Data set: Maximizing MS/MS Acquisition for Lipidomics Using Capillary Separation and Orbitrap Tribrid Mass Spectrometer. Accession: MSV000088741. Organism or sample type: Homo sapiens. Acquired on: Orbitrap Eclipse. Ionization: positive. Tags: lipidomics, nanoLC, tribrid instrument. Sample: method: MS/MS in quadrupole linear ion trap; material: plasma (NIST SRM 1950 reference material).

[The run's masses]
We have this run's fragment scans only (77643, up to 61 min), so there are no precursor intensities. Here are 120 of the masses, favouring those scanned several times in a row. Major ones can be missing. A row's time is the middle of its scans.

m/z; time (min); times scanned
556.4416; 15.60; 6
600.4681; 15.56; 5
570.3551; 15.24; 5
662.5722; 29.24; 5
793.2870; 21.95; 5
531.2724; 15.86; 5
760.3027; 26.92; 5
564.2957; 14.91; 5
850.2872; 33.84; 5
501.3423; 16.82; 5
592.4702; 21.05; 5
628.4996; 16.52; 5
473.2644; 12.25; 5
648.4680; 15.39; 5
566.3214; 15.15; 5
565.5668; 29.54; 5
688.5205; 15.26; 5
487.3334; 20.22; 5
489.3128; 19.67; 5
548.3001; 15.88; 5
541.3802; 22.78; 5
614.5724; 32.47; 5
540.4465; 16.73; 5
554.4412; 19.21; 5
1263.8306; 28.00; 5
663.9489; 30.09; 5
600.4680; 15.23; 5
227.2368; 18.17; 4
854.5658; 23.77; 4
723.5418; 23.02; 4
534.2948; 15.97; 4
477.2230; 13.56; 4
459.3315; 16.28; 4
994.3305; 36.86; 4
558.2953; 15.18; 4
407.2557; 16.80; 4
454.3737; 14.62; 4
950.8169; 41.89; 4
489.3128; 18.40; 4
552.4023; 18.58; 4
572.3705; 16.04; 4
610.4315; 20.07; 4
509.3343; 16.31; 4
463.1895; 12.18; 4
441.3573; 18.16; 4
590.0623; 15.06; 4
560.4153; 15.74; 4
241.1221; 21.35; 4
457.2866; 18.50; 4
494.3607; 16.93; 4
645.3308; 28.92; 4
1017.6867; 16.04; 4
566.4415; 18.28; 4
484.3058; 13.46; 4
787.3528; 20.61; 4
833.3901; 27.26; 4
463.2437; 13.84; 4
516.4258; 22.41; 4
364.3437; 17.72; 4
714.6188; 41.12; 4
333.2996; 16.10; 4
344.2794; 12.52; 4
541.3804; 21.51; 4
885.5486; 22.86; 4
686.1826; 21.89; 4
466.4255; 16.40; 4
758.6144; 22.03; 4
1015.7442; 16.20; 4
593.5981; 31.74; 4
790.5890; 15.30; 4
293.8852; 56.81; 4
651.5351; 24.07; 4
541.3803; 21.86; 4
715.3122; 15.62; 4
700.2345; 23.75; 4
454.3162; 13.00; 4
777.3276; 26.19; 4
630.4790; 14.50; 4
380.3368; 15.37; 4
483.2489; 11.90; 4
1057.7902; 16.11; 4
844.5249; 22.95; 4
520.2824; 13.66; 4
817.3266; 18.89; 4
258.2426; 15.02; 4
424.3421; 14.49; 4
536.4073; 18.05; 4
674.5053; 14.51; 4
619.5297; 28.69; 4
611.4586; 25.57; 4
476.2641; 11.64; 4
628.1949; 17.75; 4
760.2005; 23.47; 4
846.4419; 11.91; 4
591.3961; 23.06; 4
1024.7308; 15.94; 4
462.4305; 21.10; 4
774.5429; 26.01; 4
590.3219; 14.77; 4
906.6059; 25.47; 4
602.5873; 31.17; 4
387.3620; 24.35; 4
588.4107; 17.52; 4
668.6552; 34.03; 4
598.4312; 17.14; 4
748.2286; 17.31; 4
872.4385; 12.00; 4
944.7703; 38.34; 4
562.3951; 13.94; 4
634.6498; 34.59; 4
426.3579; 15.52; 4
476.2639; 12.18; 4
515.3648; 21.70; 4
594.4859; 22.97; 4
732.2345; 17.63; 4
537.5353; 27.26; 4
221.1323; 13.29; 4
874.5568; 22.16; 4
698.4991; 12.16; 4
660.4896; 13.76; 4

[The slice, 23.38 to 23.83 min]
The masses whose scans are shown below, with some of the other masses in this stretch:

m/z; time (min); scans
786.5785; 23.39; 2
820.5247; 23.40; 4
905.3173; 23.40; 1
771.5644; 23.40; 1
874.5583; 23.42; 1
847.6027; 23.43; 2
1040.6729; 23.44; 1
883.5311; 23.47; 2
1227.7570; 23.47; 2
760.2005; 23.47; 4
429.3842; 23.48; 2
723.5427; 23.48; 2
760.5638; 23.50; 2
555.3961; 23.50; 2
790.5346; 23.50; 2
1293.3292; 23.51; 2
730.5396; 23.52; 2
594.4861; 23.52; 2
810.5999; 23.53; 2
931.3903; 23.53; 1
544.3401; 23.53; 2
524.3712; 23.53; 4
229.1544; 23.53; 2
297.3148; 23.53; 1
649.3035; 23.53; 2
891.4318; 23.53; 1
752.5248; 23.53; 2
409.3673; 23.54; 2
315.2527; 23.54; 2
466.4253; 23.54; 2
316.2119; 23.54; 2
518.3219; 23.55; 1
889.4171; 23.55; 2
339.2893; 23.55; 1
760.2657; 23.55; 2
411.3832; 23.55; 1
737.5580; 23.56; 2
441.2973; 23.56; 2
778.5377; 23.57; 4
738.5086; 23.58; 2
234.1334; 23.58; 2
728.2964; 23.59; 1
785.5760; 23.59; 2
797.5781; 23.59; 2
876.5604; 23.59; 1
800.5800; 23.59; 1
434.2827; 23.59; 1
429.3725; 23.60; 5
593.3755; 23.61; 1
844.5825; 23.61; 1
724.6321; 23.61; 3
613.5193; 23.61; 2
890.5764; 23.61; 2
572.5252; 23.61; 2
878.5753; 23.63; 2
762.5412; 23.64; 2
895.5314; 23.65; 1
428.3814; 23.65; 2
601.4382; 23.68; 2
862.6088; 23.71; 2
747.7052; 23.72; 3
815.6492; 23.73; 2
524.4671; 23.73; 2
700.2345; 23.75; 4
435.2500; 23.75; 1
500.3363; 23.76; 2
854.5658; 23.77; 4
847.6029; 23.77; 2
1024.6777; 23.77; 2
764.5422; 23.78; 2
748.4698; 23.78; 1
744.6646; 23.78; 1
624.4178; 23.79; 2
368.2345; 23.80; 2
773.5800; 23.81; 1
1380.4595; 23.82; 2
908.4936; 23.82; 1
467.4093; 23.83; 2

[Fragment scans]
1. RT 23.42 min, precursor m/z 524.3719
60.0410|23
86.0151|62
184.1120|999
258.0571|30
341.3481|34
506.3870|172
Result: Tentative composition C26H55NO7P+. Confidence 0.66.
Fragment ions:
  184.1120 C13H14N+

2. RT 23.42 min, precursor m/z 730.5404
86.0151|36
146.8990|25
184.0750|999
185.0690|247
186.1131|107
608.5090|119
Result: Tentative composition C40H77NO8P+. This scan alone may not settle the call. Confidence 0.72.
Fragment ions:
  184.0750 C12H10NO+

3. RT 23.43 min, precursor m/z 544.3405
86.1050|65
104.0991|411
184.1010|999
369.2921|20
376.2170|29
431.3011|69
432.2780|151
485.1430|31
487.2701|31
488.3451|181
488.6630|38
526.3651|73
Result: Tentative composition C28H51NO7P+. This scan alone may not settle the call. Confidence 0.74.
Fragment ions:
  432.2780 C26H41O3P+•

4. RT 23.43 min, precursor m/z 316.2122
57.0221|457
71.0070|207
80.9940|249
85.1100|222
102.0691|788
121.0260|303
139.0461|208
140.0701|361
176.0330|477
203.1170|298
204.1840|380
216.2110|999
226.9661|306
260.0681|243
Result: Tentative composition C16H30NO5+. Some main peaks are unassigned, so the spectrum may be mixed.

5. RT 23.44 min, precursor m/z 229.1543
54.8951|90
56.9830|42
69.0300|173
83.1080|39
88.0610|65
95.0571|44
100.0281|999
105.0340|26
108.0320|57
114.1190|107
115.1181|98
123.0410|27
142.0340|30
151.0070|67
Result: Tentative composition C11H21N2O3+. This scan alone may not settle the call.

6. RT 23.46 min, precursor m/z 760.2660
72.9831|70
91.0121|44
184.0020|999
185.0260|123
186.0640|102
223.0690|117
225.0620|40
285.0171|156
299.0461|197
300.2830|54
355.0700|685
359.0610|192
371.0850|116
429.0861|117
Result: The ion is C33H46NO19+. Confidence 1.00.
Fragment ions:
  429.0861 C14H21O15+
  359.0610 C14H15O11+

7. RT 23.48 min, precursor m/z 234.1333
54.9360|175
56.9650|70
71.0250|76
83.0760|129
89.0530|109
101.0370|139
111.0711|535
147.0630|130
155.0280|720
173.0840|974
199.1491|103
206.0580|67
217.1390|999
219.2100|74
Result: Tentative composition C10H20NO5+. This scan alone may not settle the call. Some main peaks are unassigned, so the spectrum may be mixed.

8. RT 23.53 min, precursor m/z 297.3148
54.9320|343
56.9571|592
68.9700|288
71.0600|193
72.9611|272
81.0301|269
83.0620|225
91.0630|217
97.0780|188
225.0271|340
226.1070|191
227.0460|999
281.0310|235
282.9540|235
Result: No annotation.

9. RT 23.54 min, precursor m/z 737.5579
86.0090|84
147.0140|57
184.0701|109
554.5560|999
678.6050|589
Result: The ion is C40H79N2NaO6P+. This scan alone may not settle the call.

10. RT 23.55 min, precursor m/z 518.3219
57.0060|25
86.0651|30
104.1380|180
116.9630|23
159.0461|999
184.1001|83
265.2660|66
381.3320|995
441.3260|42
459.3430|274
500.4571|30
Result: The ion is C24H50NNaO7P+. This ion alone may not settle the call.

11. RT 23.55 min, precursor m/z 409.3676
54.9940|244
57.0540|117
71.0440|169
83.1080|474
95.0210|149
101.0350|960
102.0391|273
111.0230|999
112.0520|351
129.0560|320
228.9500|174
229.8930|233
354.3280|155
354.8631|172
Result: Not annotated.

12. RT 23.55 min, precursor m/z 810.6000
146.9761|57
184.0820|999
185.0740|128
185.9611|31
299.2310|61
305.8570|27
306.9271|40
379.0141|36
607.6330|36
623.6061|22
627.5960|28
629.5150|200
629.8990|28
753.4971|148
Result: Tentative composition C46H85NO8P+.

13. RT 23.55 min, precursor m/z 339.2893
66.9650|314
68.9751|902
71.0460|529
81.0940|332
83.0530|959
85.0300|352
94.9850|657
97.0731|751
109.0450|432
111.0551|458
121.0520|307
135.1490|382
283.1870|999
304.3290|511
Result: No annotation.

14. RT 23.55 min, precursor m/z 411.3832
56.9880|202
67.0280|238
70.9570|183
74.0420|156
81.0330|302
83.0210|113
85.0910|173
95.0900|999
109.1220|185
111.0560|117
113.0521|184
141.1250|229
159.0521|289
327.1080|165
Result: Tentative composition C26H51O3+. Some main peaks are unassigned, so the spectrum may be mixed.

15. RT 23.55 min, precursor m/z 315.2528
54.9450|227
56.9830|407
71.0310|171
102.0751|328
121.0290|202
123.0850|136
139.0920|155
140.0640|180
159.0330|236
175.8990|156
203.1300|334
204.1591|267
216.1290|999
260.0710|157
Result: Tentative composition C18H35O4+. Some main peaks are unassigned, so the spectrum may be mixed.

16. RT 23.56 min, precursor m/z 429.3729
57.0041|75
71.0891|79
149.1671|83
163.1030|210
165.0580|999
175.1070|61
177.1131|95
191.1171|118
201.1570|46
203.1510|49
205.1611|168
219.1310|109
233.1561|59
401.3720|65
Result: The ion is C29H49O2+. This scan alone may not settle the call. Some main peaks are unassigned, so the spectrum may be mixed.

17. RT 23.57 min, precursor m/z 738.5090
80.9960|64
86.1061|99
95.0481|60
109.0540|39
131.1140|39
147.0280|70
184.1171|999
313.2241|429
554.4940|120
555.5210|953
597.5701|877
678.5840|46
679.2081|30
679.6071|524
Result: Tentative composition C41H73NO8P+. This scan alone may not settle the call. Some main peaks are unassigned, so the spectrum may be mixed.

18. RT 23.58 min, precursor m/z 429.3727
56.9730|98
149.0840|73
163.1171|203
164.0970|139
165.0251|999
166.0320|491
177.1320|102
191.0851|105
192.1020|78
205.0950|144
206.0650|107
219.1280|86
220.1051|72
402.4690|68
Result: The ion is C29H49O2+. This scan alone may not settle the call. Some main peaks are unassigned, so the spectrum may be mixed.

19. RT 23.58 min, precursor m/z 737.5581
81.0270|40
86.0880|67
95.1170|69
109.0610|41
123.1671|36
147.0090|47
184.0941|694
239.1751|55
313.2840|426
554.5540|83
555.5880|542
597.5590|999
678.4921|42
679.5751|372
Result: Likely formula C40H79N2O6P ([M+Na]+, ion C40H79N2NaO6P+). This scan alone may not settle the call. Confidence 0.86.
Fragment ions:
  313.2840 C18H37N2O2+
  239.1751 C13H23N2O2+
  184.0941 C7H15NNaO3+
  109.0610 C2H9N2O3+

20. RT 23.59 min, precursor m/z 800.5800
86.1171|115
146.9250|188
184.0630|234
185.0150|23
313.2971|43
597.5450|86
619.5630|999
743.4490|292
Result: Tentative composition C44H83NO9P+. This scan alone may not settle the call. Confidence 0.73.
Fragment ions:
  619.5630 C40H75O4+
  597.5450 C37H73O5+

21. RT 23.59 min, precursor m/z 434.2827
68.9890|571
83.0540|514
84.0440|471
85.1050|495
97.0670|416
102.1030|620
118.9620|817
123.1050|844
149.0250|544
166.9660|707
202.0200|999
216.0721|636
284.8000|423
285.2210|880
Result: Not annotated.

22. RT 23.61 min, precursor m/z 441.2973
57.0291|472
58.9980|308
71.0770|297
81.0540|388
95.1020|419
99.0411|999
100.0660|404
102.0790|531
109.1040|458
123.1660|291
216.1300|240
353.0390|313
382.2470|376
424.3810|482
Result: [M+Na]+ of C26H42O4; best candidate, uncertain: Maxacalcitol, C=C1C(=CC=C2CCCC3(C)C2CCC3C(C)OCCC(C)(C)O)CC(O)CC1O. Some main peaks are unassigned, so the spectrum may be mixed.

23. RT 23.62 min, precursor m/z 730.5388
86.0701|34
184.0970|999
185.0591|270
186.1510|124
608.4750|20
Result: Likely formula C40H76NO8P ([M+H]+, ion C40H77NO8P+). Confidence 0.74.
Fragment ions:
  185.0591 C12H9O2+
  184.0970 C9H14NO3+

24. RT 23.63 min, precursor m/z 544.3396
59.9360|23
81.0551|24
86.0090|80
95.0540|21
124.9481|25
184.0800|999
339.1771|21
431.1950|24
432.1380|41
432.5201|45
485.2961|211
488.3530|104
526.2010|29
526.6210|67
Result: Tentative composition C26H52NNaO7P+. This ion alone may not settle the call.

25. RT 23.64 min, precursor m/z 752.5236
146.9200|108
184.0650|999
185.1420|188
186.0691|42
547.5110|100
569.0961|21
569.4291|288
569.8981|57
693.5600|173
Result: A weak lead: PC 32:2, C40H76NO8P, [M+Na]+. This ion alone may not settle the call. Confidence 0.61.
Fragment ions:
  569.4291 C31H63NaO5P+

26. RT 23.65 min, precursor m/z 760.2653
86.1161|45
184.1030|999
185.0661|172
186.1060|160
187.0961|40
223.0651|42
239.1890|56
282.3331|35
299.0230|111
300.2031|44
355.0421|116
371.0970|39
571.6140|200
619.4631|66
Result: The ion is C33H46NO19+. This scan alone may not settle the call. Some main peaks are unassigned, so the spectrum may be mixed.

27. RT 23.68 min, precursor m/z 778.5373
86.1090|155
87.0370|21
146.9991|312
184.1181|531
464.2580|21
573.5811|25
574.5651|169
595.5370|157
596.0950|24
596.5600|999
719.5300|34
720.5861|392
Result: Tentative composition C44H77NO8P+. This scan alone may not settle the call.

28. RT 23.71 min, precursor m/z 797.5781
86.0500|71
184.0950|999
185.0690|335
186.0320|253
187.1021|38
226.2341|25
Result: Tentative composition C44H82N2O8P+. This scan alone may not settle the call.

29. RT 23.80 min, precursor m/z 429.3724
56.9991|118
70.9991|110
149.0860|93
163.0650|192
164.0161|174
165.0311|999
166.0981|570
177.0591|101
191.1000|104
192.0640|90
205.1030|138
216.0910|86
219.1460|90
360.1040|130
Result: The ion is C29H49O2+. This scan alone may not settle the call. Some main peaks are unassigned, so the spectrum may be mixed.

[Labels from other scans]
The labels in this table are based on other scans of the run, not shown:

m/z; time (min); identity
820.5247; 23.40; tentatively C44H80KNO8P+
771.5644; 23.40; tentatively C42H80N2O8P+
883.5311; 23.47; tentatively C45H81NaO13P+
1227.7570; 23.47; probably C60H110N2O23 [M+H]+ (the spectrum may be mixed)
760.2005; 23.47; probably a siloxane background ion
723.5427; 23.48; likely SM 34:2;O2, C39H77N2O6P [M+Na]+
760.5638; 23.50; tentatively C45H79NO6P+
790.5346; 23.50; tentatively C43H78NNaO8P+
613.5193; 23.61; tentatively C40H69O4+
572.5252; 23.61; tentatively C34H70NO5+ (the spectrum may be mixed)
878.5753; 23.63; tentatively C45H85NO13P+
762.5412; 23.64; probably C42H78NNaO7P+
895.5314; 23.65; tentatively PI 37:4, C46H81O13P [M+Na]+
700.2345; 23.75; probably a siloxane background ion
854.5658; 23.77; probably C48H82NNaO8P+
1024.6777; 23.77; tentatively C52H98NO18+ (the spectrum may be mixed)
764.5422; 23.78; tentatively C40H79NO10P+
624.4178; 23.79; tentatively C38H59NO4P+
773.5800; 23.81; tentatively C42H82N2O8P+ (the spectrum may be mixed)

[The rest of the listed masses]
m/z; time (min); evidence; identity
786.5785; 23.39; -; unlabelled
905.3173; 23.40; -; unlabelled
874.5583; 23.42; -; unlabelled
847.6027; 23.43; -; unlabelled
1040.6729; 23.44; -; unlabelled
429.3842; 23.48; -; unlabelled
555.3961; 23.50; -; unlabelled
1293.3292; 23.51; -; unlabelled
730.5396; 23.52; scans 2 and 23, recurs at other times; probably C40H76NO8P [M+H]+ (perhaps background, or a peak's tail)
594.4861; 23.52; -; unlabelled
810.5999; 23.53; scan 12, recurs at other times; tentatively C46H85NO8P+ (perhaps background, or a peak's tail)
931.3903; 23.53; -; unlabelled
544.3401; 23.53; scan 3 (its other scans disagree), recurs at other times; tentatively C28H51NO7P+ (perhaps background, or a peak's tail)
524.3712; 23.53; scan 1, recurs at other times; tentatively C26H55NO7P+ (perhaps background, or a peak's tail)
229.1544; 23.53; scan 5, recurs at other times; tentatively C11H21N2O3+ (perhaps background, or a peak's tail)
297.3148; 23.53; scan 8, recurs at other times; unlabelled (perhaps background, or a peak's tail)
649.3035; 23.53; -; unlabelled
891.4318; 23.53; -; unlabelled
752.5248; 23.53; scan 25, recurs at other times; tentatively PC 32:2, C40H76NO8P [M+Na]+ (perhaps background, or a peak's tail)
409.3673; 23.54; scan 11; unlabelled
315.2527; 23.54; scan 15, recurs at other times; tentatively C18H35O4+ (the spectrum may be mixed) (perhaps background, or a peak's tail)
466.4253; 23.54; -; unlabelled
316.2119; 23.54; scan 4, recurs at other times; tentatively C16H30NO5+ (the spectrum may be mixed) (perhaps background, or a peak's tail)
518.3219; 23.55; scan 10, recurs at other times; probably C24H50NNaO7P+ (perhaps background, or a peak's tail)
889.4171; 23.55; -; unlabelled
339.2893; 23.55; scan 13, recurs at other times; unlabelled (perhaps background, or a peak's tail)
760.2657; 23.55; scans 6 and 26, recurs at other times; C33H46NO19+ (perhaps background, or a peak's tail)
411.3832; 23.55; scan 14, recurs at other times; tentatively C26H51O3+ (the spectrum may be mixed) (perhaps background, or a peak's tail)
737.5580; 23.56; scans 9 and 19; probably C40H79N2O6P [M+Na]+
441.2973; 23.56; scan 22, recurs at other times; tentatively Maxacalcitol, C26H42O4 [M+Na]+ (the spectrum may be mixed) (perhaps background, or a peak's tail)
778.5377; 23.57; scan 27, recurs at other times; tentatively C44H77NO8P+ (perhaps background, or a peak's tail)
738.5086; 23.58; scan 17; tentatively C41H73NO8P+ (the spectrum may be mixed)
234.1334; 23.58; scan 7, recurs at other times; tentatively C10H20NO5+ (the spectrum may be mixed) (perhaps background, or a peak's tail)
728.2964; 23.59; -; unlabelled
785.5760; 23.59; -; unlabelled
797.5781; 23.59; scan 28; tentatively C44H82N2O8P+
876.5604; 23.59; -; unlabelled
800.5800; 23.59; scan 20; tentatively C44H83NO9P+
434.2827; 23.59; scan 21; unlabelled
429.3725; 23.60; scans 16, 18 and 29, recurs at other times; probably C29H49O2+ (the spectrum may be mixed) (perhaps background, or a peak's tail)
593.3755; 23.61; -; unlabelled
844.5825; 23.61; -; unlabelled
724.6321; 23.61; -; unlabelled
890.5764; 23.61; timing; probably [M+NH4]+ of the molecule that gives 895.5314 (tentatively PI 37:4)
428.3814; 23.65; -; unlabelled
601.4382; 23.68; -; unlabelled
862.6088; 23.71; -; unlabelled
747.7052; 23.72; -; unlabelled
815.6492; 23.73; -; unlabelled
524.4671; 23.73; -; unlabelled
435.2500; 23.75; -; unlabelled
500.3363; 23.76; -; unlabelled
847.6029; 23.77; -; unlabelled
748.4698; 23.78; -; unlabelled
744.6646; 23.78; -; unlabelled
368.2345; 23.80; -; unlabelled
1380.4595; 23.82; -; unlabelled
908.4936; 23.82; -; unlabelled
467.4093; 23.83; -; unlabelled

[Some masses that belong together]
- At 23.65 min, 2 masses probably come from one molecule, tentatively PI 37:4 (C46H81O13P): 895.5314 [M+Na]+ and 890.5764 [M+NH4]+.